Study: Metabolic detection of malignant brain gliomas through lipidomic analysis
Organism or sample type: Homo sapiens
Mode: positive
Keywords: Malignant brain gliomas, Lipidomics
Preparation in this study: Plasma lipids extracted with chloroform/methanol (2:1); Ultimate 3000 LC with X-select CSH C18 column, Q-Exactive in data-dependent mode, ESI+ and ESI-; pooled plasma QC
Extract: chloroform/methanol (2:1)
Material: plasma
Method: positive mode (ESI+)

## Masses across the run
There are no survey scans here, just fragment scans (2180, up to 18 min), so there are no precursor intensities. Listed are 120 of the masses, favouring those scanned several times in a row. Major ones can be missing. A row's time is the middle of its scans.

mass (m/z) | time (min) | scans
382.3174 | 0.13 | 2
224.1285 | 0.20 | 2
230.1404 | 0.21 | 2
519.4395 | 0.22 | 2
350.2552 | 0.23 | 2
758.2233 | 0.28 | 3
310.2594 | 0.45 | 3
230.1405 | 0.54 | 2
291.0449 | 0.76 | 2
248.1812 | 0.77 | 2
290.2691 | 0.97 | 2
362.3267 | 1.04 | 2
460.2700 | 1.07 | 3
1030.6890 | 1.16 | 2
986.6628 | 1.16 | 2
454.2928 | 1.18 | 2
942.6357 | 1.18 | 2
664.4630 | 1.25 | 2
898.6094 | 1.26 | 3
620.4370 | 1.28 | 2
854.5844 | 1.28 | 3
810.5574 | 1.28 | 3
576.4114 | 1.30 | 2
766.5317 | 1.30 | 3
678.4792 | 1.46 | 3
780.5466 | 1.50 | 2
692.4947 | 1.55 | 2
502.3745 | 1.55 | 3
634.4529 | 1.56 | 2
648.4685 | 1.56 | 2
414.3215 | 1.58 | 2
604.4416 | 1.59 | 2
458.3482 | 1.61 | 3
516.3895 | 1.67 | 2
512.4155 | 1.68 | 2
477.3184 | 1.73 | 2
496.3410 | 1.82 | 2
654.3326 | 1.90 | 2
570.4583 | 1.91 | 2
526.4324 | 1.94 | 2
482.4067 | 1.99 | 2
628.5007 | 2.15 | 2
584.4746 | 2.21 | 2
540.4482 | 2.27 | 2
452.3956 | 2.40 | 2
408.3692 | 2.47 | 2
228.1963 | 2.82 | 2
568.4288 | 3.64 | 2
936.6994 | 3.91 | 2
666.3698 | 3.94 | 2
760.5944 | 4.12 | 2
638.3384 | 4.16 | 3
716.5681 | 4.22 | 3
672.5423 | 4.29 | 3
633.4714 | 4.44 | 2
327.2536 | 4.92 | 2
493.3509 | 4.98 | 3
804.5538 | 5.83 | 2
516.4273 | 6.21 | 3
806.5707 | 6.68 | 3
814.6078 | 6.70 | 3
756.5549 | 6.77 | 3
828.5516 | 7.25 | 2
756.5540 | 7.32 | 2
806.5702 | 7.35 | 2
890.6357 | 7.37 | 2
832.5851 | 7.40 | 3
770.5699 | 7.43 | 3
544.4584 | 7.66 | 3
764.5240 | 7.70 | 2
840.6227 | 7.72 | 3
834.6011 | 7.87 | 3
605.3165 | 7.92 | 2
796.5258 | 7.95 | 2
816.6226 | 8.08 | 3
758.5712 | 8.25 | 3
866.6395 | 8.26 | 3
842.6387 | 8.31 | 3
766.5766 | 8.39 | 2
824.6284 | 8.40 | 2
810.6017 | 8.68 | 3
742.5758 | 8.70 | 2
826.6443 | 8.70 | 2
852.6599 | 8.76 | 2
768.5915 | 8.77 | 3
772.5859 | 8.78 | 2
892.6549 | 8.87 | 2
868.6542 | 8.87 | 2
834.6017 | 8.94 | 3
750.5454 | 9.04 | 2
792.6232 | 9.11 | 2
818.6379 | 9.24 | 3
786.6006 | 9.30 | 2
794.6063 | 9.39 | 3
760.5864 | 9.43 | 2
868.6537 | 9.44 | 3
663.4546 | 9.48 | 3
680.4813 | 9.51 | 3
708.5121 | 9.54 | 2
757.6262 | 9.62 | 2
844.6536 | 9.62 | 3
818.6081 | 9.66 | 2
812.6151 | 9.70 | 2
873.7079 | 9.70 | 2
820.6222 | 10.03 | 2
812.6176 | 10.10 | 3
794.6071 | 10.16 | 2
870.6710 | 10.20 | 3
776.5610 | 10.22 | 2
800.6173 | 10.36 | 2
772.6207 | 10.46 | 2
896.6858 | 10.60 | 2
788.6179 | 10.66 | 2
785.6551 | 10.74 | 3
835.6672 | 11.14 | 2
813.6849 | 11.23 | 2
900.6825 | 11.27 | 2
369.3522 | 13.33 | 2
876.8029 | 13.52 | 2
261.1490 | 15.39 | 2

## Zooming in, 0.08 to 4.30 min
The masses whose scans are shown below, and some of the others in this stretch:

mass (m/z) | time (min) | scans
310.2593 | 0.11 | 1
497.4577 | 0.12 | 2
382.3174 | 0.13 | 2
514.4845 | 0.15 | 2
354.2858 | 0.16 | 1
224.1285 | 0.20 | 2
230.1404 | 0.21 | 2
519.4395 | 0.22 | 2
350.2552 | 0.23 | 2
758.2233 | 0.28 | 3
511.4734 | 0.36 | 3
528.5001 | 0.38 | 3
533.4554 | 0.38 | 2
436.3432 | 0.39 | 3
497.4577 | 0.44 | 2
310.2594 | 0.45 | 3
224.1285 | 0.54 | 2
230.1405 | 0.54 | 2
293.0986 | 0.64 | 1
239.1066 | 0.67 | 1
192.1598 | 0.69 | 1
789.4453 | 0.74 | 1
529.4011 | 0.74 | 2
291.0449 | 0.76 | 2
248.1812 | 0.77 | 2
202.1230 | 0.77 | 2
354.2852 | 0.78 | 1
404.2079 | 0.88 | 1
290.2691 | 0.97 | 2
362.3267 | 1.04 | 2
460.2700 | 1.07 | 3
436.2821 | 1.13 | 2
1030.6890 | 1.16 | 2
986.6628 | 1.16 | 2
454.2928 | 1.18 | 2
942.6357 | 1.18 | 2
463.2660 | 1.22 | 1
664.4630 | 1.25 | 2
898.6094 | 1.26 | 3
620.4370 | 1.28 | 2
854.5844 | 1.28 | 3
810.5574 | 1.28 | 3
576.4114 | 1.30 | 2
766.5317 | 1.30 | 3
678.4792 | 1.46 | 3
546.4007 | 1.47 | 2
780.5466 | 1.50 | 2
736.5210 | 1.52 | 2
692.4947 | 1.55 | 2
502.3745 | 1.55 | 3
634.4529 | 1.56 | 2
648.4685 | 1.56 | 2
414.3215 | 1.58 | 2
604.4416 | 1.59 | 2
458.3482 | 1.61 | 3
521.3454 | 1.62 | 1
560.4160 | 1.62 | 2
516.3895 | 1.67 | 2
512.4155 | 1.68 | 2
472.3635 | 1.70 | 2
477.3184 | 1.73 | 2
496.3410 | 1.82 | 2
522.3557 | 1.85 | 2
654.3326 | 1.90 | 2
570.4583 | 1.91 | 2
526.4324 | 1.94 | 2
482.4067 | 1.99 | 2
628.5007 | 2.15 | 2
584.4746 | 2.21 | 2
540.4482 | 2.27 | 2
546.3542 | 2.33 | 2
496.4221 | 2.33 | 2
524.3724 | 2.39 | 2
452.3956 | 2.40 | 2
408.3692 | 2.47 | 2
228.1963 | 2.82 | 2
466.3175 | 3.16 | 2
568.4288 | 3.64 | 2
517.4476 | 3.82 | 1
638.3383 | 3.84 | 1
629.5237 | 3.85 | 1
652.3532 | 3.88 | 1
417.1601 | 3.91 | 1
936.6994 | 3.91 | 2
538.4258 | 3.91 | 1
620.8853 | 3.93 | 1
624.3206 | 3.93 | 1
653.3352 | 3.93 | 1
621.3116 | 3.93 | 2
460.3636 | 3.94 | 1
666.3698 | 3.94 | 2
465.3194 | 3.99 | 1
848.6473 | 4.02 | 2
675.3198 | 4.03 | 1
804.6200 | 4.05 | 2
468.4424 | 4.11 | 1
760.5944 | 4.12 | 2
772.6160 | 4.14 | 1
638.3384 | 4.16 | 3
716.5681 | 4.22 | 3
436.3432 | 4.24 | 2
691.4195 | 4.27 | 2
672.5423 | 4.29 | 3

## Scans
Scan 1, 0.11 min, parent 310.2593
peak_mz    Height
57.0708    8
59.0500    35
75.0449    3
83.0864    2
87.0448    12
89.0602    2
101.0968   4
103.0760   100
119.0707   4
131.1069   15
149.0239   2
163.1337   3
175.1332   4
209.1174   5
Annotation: Likely formula C15H32O5 ([M+NH4]+, ion C15H36NO5+). (p = 0.97). Likely class: Organooxygen compounds.
Peaks:
131.1069 C7H15O2+
103.0760 C5H11O2+
87.0448 C4H7O2+
59.0500 C3H7O+
57.0708 C4H9+
Candidates for C15H32O5 [M+NH4]+, with the chance of each:
CCCCOCCOCCOCOCCOCCCC (in silico), p=19%
not listed, p=81%

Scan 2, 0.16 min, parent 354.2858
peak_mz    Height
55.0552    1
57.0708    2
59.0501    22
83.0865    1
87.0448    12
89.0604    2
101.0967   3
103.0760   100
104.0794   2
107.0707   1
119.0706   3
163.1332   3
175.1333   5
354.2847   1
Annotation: Likely formula C17H36O6 ([M+NH4]+, ion C17H40NO6+). (p = 0.95). Likely class: Organooxygen compounds.
Peaks:
354.2847 precursor
175.1333 C9H19O3+
103.0760 C5H11O2+
87.0448 C4H7O2+
59.0501 C3H7O+
Candidates for C17H36O6 [M+NH4]+, with the chance of each:
CCCCOCCOCCOCOCCOCCOCCCC, p=42%
not listed, p=58%

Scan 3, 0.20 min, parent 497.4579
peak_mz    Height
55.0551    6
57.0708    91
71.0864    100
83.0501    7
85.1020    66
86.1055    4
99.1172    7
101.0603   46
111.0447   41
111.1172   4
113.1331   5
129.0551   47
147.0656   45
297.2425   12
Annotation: Ion formula C31H61O4+; adduct and structure open. (p = 0.99). Likely class: Fatty Acyls.
Peaks:
147.0656 C6H11O4+
129.0551 C6H9O3+
113.1331 C8H17+
111.0447 C6H7O2+
101.0603 C5H9O2+
99.1172 C7H15+
85.1020 C6H13+
83.0501 C5H7O+
71.0864 C5H11+
57.0708 C4H9+
55.0551 C4H7+

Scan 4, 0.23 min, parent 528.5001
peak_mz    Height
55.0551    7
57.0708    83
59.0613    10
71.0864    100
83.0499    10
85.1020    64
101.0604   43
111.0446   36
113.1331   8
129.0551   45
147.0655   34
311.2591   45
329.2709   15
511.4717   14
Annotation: Likely formula C32H62O4 ([M+NH4]+, ion C32H66NO4+). (p = 0.99). Likely class: Fatty Acyls.
Peaks:
329.2709 C19H37O4+ (C13H29N lost)
147.0655 C6H11O4+
129.0551 C6H9O3+
113.1331 C8H17+
111.0446 C6H7O2+
101.0604 C5H9O2+
85.1020 C6H13+
83.0499 C5H7O+
71.0864 C5H11+
57.0708 C4H9+
55.0551 C4H7+
Candidates for C32H62O4 [M+NH4]+, with the chance of each:
bis(11-methyldodecyl) hexanedioate, CC(C)CCCCCCCCCCOC(=O)CCCCC(=O)OCCCCCCCCCCC(C)C, p=23%
ditridecyl hexanedioate, CCCCCCCCCCCCCOC(=O)CCCCC(=O)OCCCCCCCCCCCCC, p=6%
bis(3-butylnonyl) hexanedioate, CCCCCCC(CCCC)CCOC(=O)CCCCC(=O)OCCC(CCCC)CCCCCC, p=5%
not listed, p=66%

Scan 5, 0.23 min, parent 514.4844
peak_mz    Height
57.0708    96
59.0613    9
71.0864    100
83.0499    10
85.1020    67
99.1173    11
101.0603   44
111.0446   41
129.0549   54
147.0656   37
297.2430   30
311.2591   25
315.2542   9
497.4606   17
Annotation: Likely formula C31H60O4 ([M+NH4]+, ion C31H64NO4+). (p = 0.99). Likely class: Fatty Acyls.
Peaks:
497.4606 C31H61O4+ (NH3 lost)
315.2542 C18H35O4+ (C13H29N lost)
147.0656 C6H11O4+
129.0549 C6H9O3+
111.0446 C6H7O2+
101.0603 C5H9O2+
99.1173 C7H15+
85.1020 C6H13+
83.0499 C5H7O+
71.0864 C5H11+
57.0708 C4H9+
Candidates for C31H60O4 [M+NH4]+, with the chance of each:
1-O-dodecyl 6-O-tridecyl hexanedioate, CCCCCCCCCCCCCOC(=O)CCCCC(=O)OCCCCCCCCCCCC, p=11%
CC(C)CCCCCCCCCCOC(=O)CCCCC(=O)OCCCCCCCCCC(C)C (in silico), p=4%
not listed, p=85%

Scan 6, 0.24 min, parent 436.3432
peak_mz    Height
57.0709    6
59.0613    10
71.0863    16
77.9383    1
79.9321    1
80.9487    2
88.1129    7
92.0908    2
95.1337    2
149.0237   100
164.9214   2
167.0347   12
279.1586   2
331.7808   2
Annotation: Likely formula C26H42O4 ([M+NH4]+, ion C26H46NO4+). (p = 0.95). Likely class: Benzene and substituted derivatives.
Peaks:
167.0347 C8H7O4+
149.0237 C8H5O3+
71.0863 C5H11+
57.0709 C4H9+

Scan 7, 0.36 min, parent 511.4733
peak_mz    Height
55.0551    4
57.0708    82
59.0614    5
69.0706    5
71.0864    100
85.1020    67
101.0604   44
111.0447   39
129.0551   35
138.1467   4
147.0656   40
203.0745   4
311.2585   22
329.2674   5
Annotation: Ion formula C32H63O4+; adduct and structure open. (p = 0.98). Likely class: Fatty Acyls.
Peaks:
311.2585 C19H35O3+
147.0656 C6H11O4+
129.0551 C6H9O3+
111.0447 C6H7O2+
101.0604 C5H9O2+
85.1020 C6H13+
71.0864 C5H11+
69.0706 C5H9+
57.0708 C4H9+
55.0551 C4H7+

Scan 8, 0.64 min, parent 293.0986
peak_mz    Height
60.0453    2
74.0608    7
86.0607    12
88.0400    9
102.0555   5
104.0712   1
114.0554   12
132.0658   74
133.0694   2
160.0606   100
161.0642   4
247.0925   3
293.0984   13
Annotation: Level 2: EDTA | C10H16N2O8 | [M+H]+ | O=C(O)CN(CCN(CC(=O)O)CC(=O)O)CC(=O)O A positional isomer or stereoisomer could give the same spectrum. Belongs to Organic acids and derivatives > Carboxylic acids and derivatives.
Peaks:
293.0984 precursor
160.0606 C6H10NO4+ (*CCN(CC(=O)O)CC(=O)O)
132.0658 C5H10NO3+ (C5H7NO5 lost)
114.0554 C5H8NO2+ (C5H9NO6 lost)
104.0712 C4H10NO2+ (C6H7NO6 lost)
102.0555 C4H8NO2+ (C6H9NO6 lost)
88.0400 C3H6NO2+
86.0607 C4H8NO+
74.0608 C3H8NO+
60.0453 C2H6NO+

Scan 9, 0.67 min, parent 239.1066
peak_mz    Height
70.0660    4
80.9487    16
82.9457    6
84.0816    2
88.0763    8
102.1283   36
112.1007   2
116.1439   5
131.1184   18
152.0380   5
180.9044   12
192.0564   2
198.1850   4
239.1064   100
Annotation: 4-(2-Hydroxyethyl)-1-piperazineethanesulfonic acid, O=S(=O)(O)CCN1CCN(CCO)CC1; C8H18N2O4S, [M+H]+. No standard was run. (p = 0.96). Likely class: Diazinanes.
Peaks:
239.1064 precursor
152.0380 C4H10NO3S+ (C4H9NO lost)
131.1184 C6H15N2O+ (*N1CCN(CCO)CC1)
116.1439 C7H18N+ (CHNO4S lost)
102.1283 C6H16N+ (C2H3NO4S lost)
88.0763 C4H10NO+ (C4H9NO3S lost)
84.0816 C5H10N+ (C3H9NO4S lost)
70.0660 C4H8N+ (C4H11NO4S lost)
Candidates for C8H18N2O4S [M+H]+, with the chance of each:
4-(2-Hydroxyethyl)-1-piperazineethanesulfonic acid, O=S(=O)(O)CCN1CCN(CCO)CC1, p=96%
not listed, p=4%

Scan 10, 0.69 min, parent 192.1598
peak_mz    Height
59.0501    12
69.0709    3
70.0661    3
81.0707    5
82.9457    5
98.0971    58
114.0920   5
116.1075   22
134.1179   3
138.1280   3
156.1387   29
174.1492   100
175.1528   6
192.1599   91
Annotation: Triisopropanolamine, C9H21NO3, [M+H]+, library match (level 2). SMILES CC(O)CN(CC(C)O)CC(C)O.
Peaks:
192.1599 precursor
174.1492 C9H20NO2+ (H2O lost)
156.1387 C9H18NO+ (2 H2O lost)
138.1280 C9H16N+ (3 H2O lost)
116.1075 C6H14NO+ (C3H8O2 lost)
114.0920 C6H12NO+
98.0971 C6H12N+
81.0707 C6H9+
59.0501 C3H7O+ (C6H15NO2 lost)

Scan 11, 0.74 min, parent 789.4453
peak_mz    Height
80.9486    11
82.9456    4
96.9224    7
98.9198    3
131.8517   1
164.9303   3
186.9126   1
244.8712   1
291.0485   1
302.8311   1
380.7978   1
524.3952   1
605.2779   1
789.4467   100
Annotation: Best ion formula, uncertain: C34H70NaO18+. Another ion of the same compound would help confirm this.

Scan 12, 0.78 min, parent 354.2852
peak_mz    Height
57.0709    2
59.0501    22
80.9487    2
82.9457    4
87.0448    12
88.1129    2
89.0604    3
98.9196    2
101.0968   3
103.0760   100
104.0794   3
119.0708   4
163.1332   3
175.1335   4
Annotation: Likely formula C17H36O6 ([M+NH4]+, ion C17H40NO6+). (p = 0.94). Likely class: Organooxygen compounds.
Peaks:
119.0708 C5H11O3+
103.0760 C5H11O2+
87.0448 C4H7O2+
59.0501 C3H7O+
Candidates for C17H36O6 [M+NH4]+, with the chance of each:
CCCCOCCOCCOCOCCOCCOCCCC, p=42%
not listed, p=58%

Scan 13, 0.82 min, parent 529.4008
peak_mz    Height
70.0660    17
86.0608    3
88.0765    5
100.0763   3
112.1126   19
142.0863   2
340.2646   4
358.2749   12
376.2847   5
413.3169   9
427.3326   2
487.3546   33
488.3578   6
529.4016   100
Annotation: Putatively Rocuronium (C32H53N2O4, [M]+): C(C=C)[N+]1(C2CC3C4CCC5CC(O)C(N6CCOCC6)CC5(C)C4CCC3(C)C2OC(C)=O)CCCC1. Class: Steroids and steroid derivatives.
Peaks:
529.4016 precursor
487.3546 C29H47N2O4+ (C3H6 lost)
427.3326 C27H43N2O2+ (C5H10O2 lost)
413.3169 C26H41N2O2+ (C6H12O2 lost)
358.2749 C23H36NO2+ (C9H17NO2 lost)
340.2646 C23H34NO+ (C9H19NO3 lost)
142.0863 C7H12NO2+
112.1126 C7H14N+
100.0763 C5H10NO+ methylene-morpholinium
88.0765 C4H10NO+ (*N1CCOCC1)
86.0608 C4H8NO+ (*N1CCOCC1)
70.0660 C4H8N+ pyrrolinium (proline/pyrrolidine immonium)

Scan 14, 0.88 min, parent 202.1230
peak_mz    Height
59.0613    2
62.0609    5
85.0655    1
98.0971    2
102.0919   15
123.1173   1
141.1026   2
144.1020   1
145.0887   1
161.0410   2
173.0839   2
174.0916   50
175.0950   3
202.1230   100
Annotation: Likely formula C13H15NO ([M+H]+, ion C13H16NO+). (p = 0.76). Likely class: Quinolines and derivatives.
Peaks:
202.1230 precursor
174.0916 C11H12NO+ (C2H4 lost)
102.0919 C5H12NO+ (C8H4 lost)
98.0971 C6H12N+ (C7H4O lost)
62.0609 C2H8NO+ (C11H8 lost)
Candidates for C13H15NO [M+H]+, with the chance of each:
6-ethoxy-2,4-dimethylquinoline, CCOc1ccc2nc(C)cc(C)c2c1, p=46%
not listed, p=54%

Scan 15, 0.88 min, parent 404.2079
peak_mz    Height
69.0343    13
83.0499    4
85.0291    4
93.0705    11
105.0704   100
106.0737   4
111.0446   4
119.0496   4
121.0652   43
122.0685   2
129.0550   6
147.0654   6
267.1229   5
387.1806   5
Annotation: Likely formula C22H26O6 ([M+NH4]+, ion C22H30NO6+). (p = 0.98).
Peaks:
387.1806 C22H27O6+ (NH3 lost)
267.1229 C14H19O5+ (C8H11NO lost)
147.0654 C6H11O4+
129.0550 C6H9O3+
121.0652 C8H9O+
105.0704 C8H9+
93.0705 C7H9+
83.0499 C5H7O+
69.0343 C4H5O+
Candidates for C22H26O6 [M+NH4]+, with the chance of each:
Cc1ccc(C2OC3COC(c4ccc(C)cc4)OC3C(C(O)CO)O2)cc1, p=47%
Cc1ccc(C2OCC(C(O)C(O)C3COC(c4ccc(C)cc4)O3)O2)cc1, p=9%
Cc1ccccc1C1OC2COC(c3ccccc3C)OC2C(C(O)CO)O1, p=4%
Cc1ccc(C2OCC(C3OC(c4ccc(C)cc4)OC3C(O)CO)O2)cc1, p=3%
not listed, p=37%

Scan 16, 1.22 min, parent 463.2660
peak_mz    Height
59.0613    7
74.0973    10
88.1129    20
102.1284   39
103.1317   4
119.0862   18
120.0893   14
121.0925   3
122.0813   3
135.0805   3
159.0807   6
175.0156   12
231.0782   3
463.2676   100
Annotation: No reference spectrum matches. Candidate ion formulas, none certain: C21H39N2O9+, score 0.21. By mass alone: 122.0813 C4H12NO3+, 119.0862 C9H11+, 102.1284 C6H16N+, 88.1129 C5H14N+, 74.0973 C4H12N+.

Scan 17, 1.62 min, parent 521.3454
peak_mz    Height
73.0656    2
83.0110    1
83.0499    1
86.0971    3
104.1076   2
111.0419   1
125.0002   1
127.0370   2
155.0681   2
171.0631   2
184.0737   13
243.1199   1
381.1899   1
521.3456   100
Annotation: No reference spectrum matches. Formula: undetermined. By mass alone: 104.1076 C5H14NO+, 86.0971 C5H12N+, 83.0499 C5H7O+, 73.0656 C4H9O+. Possible markers: 104.1076 (choline).

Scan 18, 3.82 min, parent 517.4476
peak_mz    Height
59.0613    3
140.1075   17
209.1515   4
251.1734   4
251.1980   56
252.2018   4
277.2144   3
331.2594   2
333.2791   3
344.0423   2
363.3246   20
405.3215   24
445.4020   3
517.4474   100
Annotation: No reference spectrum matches. Formula: undetermined. By mass alone: 140.1075 C8H14NO+, 59.0613 C2H7N2+.

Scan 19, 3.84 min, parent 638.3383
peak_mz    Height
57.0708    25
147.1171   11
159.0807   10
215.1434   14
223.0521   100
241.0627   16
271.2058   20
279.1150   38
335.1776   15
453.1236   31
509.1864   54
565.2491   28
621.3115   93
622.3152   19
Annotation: Tentatively CC(C)(C)c1ccc(OP2OCC3(CO2)COP(=O)(Oc2ccc(C(C)(C)C)cc2C(C)(C)C)OC3)c(C(C)(C)C)c1 (C33H50O7P2, [M+NH4]+). (p = 0.55).
Peaks:
621.3115 C33H51O7P2+ (NH3 lost)
565.2491 C29H43O7P2+ (C4H11N lost)
509.1864 C25H35O7P2+ (C8H19N lost)
453.1236 C21H27O7P2+ (C12H27N lost)
335.1776 C19H28O3P+
279.1150 C15H20O3P+
271.2058 C19H27O+
241.0627 C11H14O4P+
223.0521 C11H12O3P+
215.1434 C15H19O+
159.0807 C11H11O+
147.1171 C11H15+
57.0708 C4H9+
Candidates for C33H50O7P2 [M+NH4]+, with the chance of each:
CC(C)(C)c1ccc(OP2OCC3(CO2)COP(=O)(Oc2ccc(C(C)(C)C)cc2C(C)(C)C)OC3)c(C(C)(C)C)c1, p=55%
not listed, p=45%

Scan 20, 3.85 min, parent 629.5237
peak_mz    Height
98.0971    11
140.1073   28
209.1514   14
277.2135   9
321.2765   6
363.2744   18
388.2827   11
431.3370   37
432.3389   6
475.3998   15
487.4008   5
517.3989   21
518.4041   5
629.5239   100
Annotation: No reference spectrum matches. Formula: undetermined. By mass alone: 140.1073 C8H14NO+, 98.0971 C6H12N+.

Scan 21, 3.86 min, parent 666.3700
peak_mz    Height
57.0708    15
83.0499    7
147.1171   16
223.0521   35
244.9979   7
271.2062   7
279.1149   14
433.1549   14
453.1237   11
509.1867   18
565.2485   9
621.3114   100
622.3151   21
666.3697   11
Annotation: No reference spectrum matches. Candidate ion formulas, none certain: C35H58NO7P2+, score 0.19. By mass alone: 147.1171 C11H15+, 83.0499 C5H7O+.

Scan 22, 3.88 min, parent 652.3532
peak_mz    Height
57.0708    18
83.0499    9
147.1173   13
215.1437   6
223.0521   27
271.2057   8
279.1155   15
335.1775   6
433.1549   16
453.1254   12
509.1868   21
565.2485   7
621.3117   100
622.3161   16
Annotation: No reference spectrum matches. Formula: undetermined. Mass differences fit CH5N to 621.3117. By mass alone: 147.1173 C11H15+, 83.0499 C5H7O+.

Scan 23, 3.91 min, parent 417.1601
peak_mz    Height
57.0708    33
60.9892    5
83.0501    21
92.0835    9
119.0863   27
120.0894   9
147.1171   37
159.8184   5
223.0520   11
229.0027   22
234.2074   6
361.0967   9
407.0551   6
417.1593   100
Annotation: Likely formula C19H30O6P2 ([M+H]+, ion C19H31O6P2+). This scan alone may not settle the call. (p = 0.75).
Peaks:
417.1593 precursor
361.0967 C15H23O6P2+ (C4H8 lost)
229.0027 C5H11O6P2+ (C14H20 lost)
223.0520 C11H12O3P+ (C8H19O3P lost)
147.1171 C11H15+
119.0863 C9H11+
83.0501 C5H7O+
57.0708 C4H9+
Candidates for C19H30O6P2 [M+H]+, with the chance of each:
CC(C)(C)c1ccc(OP2OCC3(COP(O)OC3)CO2)c(C(C)(C)C)c1, p=28%
not listed, p=72%

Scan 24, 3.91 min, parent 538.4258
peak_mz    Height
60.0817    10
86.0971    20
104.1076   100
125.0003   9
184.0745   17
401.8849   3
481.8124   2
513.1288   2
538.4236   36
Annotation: Likely formula C28H60NO6P ([M+H]+, ion C28H61NO6P+). (p = 0.88). Likely class: Glycerophospholipids.
Peaks:
538.4236 precursor
184.0745 C5H15NO4P+
125.0003 C2H6O4P+
104.1076 C5H14NO+
86.0971 C5H12N+
60.0817 C3H10N+

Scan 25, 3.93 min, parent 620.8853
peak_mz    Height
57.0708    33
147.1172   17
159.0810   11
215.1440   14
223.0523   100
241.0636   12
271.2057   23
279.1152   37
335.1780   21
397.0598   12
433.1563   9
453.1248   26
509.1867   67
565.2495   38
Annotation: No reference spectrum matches. Formula: undetermined. By mass alone: 147.1172 C11H15+.

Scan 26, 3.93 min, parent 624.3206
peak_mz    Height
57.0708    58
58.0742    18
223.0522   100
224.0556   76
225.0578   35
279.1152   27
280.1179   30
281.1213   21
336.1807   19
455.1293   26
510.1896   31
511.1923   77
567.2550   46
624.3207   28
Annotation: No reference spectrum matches. Formula: undetermined.

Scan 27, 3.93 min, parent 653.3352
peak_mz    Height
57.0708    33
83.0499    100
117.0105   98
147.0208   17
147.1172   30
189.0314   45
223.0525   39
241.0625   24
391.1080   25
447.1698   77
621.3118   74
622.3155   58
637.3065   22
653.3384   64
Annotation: Best ion formula, uncertain: C34H55O8P2+. (p = 0.59).
Peaks:
653.3384 precursor
637.3065 C33H51O8P2+ (CH4 lost)
621.3118 C33H51O7P2+ (CH4O lost)
391.1080 C16H25O7P2+
223.0525 C11H12O3P+
189.0314 C7H10O4P+
147.1172 C11H15+
147.0208 C5H8O3P+
83.0499 C5H7O+
57.0708 C4H9+

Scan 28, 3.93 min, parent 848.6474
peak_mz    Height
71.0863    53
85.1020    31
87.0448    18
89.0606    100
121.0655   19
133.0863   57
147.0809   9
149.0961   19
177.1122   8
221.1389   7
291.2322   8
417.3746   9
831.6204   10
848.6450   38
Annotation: [M+NH4]+ of C46H86O12; a weak lead is CCCCCCCCCCCCCCCCCCc1ccc(OCCOCCOCCOCCOCCOCCOCCOCCOCCOCCOCCO)cc1 or something close to it. (p = 0.63). Likely class: Phenol ethers.
Peaks:
848.6450 precursor
831.6204 C46H87O12+ (NH3 lost)
417.3746 C28H49O2+
291.2322 C19H31O2+
149.0961 C10H13O+
147.0809 C10H11O+
121.0655 C8H9O+
87.0448 C4H7O2+
85.1020 C6H13+
71.0863 C5H11+

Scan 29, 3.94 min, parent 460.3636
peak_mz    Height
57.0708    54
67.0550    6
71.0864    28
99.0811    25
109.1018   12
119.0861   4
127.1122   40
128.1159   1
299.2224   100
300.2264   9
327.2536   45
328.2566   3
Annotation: Best ion formula, uncertain: C25H50NO6+.
Peaks:
327.2536 C19H35O4+ (C6H15NO2 lost)
299.2224 C17H31O4+ (C8H19NO2 lost)
127.1122 C8H15O+
109.1018 C8H13+
99.0811 C6H11O+
71.0864 C5H11+
67.0550 C5H7+
57.0708 C4H9+

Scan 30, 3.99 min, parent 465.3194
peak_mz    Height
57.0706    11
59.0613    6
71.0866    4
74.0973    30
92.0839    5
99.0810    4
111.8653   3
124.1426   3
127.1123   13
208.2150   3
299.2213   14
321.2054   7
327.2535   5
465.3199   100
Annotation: Ion formula C25H46NaO6+; adduct and structure open. (p = 0.99). Likely class: Glycerolipids.
Peaks:
465.3199 precursor
327.2535 C19H35O4+ (C6H11NaO2 lost)
321.2054 C17H30NaO4+ (C8H16O2 lost)
299.2213 C15H32NaO4+ (C10H14O2 lost)
127.1123 C8H15O+
99.0810 C6H11O+
71.0866 C5H11+
57.0706 C4H9+

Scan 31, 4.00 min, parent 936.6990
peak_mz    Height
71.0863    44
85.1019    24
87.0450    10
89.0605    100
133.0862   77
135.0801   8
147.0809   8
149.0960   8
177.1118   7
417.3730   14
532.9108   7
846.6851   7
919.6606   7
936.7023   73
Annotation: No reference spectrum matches. Formula: undetermined. By mass alone: 133.0862 C6H13O3+, 89.0605 C4H9O2+, 87.0450 C4H7O2+, 85.1019 C6H13+, 71.0863 C5H11+. Possible markers: 133.0862 (polyethylene glycol unit), 89.0605 (polyethylene glycol unit).

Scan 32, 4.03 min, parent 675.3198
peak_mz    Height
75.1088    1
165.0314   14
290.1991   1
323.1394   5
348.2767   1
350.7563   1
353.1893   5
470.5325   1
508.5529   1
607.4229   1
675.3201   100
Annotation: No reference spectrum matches. Candidate ion formulas, none certain: C40H48KN2O5+, score 0.09.

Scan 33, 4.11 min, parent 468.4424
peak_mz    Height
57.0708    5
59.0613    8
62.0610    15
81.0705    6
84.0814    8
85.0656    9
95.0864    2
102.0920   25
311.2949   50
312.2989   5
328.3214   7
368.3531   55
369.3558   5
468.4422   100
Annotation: [M+H]+ of C29H57NO3; probably CCCCCCCCCCCCCCCCCC(=O)OCCN1C(C)(C)CC(O)CC1(C)C or a near isomer. (p = 0.71). Likely class: Fatty Acyls.
Peaks:
468.4422 precursor
368.3531 C23H46NO2+ (C6H12O lost)
328.3214 C20H42NO2+ (C9H16O lost)
311.2949 C20H39O2+ (C9H19NO lost)
102.0920 C5H12NO+
95.0864 C7H11+
85.0656 C5H9O+
84.0814 C5H10N+
81.0705 C6H9+
62.0610 C2H8NO+
57.0708 C4H9+

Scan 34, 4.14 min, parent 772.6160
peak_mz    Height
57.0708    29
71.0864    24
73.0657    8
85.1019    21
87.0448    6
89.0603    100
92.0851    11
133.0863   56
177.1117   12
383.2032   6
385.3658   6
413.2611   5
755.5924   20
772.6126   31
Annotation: [M+NH4]+ of C40H82O12; a weak lead is CCCCCCCCCCCCCCCCCCOCCOCCOCCOCCOCCOCCOCCOCCOCCOCCOCCO or something close to it. (p = 0.56). Likely class: Organooxygen compounds.
Peaks:
772.6126 precursor
755.5924 C40H83O12+ (NH3 lost)
133.0863 C6H13O3+
89.0603 C4H9O2+
87.0448 C4H7O2+
85.1019 C6H13+
73.0657 C4H9O+
71.0864 C5H11+
57.0708 C4H9+

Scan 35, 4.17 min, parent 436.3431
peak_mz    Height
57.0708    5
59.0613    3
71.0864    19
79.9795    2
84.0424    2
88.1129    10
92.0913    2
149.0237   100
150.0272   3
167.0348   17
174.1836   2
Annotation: Likely formula C26H42O4 ([M+NH4]+, ion C26H46NO4+). (p = 0.92). Likely class: Benzene and substituted derivatives.
Peaks:
167.0348 C8H7O4+
149.0237 C8H5O3+
71.0864 C5H11+
57.0708 C4H9+
Candidates for C26H42O4 [M+NH4]+, with the chance of each:
Dinonyl phthalate, CCCCCCCCCOC(=O)c1ccccc1C(=O)OCCCCCCCCC, p=11%
Octyl decyl phthalate, CCCCCCCCCCOC(=O)c1ccccc1C(=O)OCCCCCCCC, p=5%
1-O-heptyl 2-O-undecyl benzene-1,2-dicarboxylate, CCCCCCCCCCCOC(=O)c1ccccc1C(=O)OCCCCCCC, p=4%
bis(2-ethylheptyl) benzene-1,2-dicarboxylate, CCCCCC(CC)COC(=O)c1ccccc1C(=O)OCC(CC)CCCCC, p=3%
not listed, p=77%

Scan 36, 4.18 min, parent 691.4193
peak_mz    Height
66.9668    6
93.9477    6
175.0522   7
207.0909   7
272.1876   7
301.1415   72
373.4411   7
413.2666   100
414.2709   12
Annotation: Likely formula C40H60O8 ([M+Na]+, ion C40H60NaO8+). (p = 0.82).
Peaks:
413.2666 C24H38NaO4+
301.1415 C16H22NaO4+

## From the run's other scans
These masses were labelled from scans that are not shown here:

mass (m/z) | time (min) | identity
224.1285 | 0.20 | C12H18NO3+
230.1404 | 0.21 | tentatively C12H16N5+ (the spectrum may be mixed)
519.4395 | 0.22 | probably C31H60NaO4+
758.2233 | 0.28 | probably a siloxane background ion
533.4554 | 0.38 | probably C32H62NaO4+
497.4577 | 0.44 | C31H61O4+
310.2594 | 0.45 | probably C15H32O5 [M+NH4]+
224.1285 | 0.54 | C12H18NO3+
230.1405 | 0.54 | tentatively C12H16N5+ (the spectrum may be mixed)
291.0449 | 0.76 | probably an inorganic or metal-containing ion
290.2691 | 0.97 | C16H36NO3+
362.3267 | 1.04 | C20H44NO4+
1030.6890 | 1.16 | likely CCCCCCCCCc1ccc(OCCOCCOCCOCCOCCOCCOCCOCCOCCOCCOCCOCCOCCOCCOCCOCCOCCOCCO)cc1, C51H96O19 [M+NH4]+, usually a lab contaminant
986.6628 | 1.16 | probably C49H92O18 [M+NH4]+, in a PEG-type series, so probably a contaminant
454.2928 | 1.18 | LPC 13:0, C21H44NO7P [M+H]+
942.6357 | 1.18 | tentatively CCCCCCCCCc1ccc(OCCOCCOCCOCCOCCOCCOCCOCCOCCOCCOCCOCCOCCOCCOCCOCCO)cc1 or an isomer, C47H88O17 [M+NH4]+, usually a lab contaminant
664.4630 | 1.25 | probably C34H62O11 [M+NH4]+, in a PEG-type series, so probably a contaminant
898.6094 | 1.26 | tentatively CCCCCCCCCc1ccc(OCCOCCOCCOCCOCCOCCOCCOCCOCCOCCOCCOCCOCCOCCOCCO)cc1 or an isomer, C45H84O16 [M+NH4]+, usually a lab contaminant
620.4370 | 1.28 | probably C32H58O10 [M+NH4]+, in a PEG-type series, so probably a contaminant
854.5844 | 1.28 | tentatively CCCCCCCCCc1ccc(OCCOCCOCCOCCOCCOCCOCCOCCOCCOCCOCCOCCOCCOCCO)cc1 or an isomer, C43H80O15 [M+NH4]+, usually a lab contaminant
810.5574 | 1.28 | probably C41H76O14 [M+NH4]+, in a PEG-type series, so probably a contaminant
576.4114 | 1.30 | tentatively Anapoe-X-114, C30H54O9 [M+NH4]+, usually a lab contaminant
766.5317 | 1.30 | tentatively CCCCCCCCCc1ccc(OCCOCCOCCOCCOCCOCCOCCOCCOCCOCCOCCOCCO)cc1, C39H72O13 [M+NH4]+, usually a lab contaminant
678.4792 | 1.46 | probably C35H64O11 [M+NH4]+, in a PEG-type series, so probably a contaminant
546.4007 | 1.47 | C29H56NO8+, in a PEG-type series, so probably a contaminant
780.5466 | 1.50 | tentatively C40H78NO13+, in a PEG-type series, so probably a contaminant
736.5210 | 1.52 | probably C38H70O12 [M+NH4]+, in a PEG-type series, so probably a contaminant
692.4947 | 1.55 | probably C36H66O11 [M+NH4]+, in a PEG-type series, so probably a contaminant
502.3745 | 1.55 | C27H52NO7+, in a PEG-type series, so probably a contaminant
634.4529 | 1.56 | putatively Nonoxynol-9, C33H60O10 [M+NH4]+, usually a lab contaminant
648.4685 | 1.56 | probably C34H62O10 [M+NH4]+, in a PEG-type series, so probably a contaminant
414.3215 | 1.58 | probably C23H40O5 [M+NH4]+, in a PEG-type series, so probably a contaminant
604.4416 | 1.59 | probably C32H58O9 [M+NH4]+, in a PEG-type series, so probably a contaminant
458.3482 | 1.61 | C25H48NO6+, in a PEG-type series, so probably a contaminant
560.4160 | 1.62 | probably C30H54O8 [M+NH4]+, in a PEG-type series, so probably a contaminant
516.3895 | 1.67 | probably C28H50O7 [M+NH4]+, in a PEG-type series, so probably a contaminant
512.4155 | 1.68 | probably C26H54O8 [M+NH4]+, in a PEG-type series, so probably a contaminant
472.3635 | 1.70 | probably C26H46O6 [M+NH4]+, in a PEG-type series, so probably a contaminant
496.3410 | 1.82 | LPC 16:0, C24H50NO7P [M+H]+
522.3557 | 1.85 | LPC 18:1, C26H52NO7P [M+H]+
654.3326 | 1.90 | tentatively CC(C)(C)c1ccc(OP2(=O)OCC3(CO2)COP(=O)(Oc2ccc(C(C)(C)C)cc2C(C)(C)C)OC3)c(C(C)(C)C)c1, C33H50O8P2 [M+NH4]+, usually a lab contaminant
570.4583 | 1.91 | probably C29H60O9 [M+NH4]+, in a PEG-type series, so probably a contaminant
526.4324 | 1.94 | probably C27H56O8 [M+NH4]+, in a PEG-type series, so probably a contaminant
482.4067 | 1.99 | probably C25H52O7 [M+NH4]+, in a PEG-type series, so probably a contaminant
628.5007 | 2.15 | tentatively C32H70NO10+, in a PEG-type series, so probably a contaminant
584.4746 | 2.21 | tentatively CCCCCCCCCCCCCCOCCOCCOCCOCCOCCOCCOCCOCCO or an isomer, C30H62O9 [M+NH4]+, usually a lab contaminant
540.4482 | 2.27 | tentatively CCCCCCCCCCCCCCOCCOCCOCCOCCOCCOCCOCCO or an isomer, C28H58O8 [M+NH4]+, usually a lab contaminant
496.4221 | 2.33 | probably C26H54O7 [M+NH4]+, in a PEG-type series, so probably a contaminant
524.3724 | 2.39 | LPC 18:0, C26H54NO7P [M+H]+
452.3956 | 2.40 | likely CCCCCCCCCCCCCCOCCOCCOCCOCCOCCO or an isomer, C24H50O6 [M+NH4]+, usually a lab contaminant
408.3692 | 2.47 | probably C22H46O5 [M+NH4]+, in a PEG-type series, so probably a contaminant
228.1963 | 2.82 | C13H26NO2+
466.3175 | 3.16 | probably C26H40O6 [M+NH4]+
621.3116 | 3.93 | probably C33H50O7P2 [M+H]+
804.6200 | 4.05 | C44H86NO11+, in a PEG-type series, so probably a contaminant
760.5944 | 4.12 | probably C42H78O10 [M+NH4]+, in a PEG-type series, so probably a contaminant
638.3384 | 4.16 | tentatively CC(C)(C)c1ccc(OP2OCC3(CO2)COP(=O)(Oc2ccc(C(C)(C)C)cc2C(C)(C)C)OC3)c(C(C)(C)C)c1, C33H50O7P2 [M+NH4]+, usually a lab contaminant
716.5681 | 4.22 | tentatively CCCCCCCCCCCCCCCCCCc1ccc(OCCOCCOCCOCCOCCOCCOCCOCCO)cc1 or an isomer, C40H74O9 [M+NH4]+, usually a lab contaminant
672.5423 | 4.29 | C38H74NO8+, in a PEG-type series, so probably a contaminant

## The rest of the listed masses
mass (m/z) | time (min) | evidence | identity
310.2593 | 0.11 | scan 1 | probably C15H32O5 [M+NH4]+
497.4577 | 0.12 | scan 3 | C31H61O4+
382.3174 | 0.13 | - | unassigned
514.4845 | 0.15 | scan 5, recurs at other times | probably C31H60O4 [M+NH4]+ (perhaps background, or a peak's tail)
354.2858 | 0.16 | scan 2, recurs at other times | probably C17H36O6 [M+NH4]+ (perhaps background, or a peak's tail)
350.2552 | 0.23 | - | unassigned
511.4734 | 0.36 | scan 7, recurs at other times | C32H63O4+ (perhaps background, or a peak's tail)
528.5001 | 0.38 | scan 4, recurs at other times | probably C32H62O4 [M+NH4]+ (perhaps background, or a peak's tail)
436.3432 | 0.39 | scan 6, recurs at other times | probably C26H42O4 [M+NH4]+ (perhaps background, or a peak's tail)
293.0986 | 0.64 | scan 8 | putatively EDTA, C10H16N2O8 [M+H]+, usually a lab contaminant
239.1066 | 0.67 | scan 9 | 4-(2-Hydroxyethyl)-1-piperazineethanesulfonic acid, C8H18N2O4S [M+H]+, usually a lab contaminant
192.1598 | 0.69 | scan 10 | putatively Triisopropanolamine, C9H21NO3 [M+H]+, usually a lab contaminant
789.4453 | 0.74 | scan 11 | tentatively C34H70NaO18+
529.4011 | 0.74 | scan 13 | putatively Rocuronium, C32H53N2O4 [M]+
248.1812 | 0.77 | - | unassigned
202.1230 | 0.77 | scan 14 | probably C13H15NO [M+H]+
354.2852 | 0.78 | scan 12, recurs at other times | probably C17H36O6 [M+NH4]+ (perhaps background, or a peak's tail)
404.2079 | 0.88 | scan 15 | probably C22H26O6 [M+NH4]+
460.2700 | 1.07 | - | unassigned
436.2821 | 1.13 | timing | probably [M+H-H2O]+ of the molecule that gives 454.2928 (LPC 13:0)
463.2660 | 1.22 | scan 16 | unassigned
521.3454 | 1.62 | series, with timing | probably [M+Na]+ of the molecule that gives 516.3895 (C28H50O7), in a PEG-type series, so probably a contaminant
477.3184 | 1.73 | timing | probably [M+Na]+ of the molecule that gives 472.3635 (C26H46O6), in a PEG-type series, so probably a contaminant
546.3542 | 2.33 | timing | probably [M+Na]+ of the molecule that gives 524.3724 (LPC 18:0)
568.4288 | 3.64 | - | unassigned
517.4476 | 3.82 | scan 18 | unassigned
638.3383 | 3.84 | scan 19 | tentatively CC(C)(C)c1ccc(OP2OCC3(CO2)COP(=O)(Oc2ccc(C(C)(C)C)cc2C(C)(C)C)OC3)c(C(C)(C)C)c1, C33H50O7P2 [M+NH4]+, usually a lab contaminant
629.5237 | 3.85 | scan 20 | unassigned
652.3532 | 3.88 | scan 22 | unassigned
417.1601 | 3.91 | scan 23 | probably C19H30O6P2 [M+H]+
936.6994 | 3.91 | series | likely a PEG-type polymer or detergent, in a series with steps of C2H4O
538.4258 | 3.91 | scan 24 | probably C28H60NO6P [M+H]+
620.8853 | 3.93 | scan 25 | unassigned
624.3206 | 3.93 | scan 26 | unassigned
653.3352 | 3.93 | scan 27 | tentatively C34H55O8P2+
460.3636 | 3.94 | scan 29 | tentatively C25H50NO6+
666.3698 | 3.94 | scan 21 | unassigned
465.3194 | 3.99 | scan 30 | C25H46NaO6+
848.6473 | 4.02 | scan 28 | tentatively CCCCCCCCCCCCCCCCCCc1ccc(OCCOCCOCCOCCOCCOCCOCCOCCOCCOCCOCCO)cc1 or an isomer, C46H86O12 [M+NH4]+, usually a lab contaminant
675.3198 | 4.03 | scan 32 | unassigned
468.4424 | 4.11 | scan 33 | likely CCCCCCCCCCCCCCCCCC(=O)OCCN1C(C)(C)CC(O)CC1(C)C or an isomer, C29H57NO3 [M+H]+, usually a lab contaminant
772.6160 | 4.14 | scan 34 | tentatively CCCCCCCCCCCCCCCCCCOCCOCCOCCOCCOCCOCCOCCOCCOCCOCCOCCO or an isomer, C40H82O12 [M+NH4]+, usually a lab contaminant
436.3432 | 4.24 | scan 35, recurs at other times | probably C26H42O4 [M+NH4]+ (perhaps background, or a peak's tail)
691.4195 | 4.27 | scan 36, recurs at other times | probably C40H60O8 [M+Na]+ (perhaps background, or a peak's tail)

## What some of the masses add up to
- At 1.18 min, 2 masses probably come from one molecule, LPC 13:0 (C21H44NO7P): 454.2928 [M+H]+ and 436.2821 [M+H-H2O]+.
- At 1.67 min, 2 masses probably come from one molecule, C28H50O7, in a PEG-type series, so probably a contaminant: 516.3895 [M+NH4]+ and 521.3454 [M+Na]+.
- At 1.70 min, 2 masses probably come from one molecule, C26H46O6, in a PEG-type series, so probably a contaminant: 472.3635 [M+NH4]+ and 477.3184 [M+Na]+.
- At 2.39 min, 2 masses probably come from one molecule, LPC 18:0 (C26H54NO7P): 524.3724 [M+H]+ and 546.3542 [M+Na]+.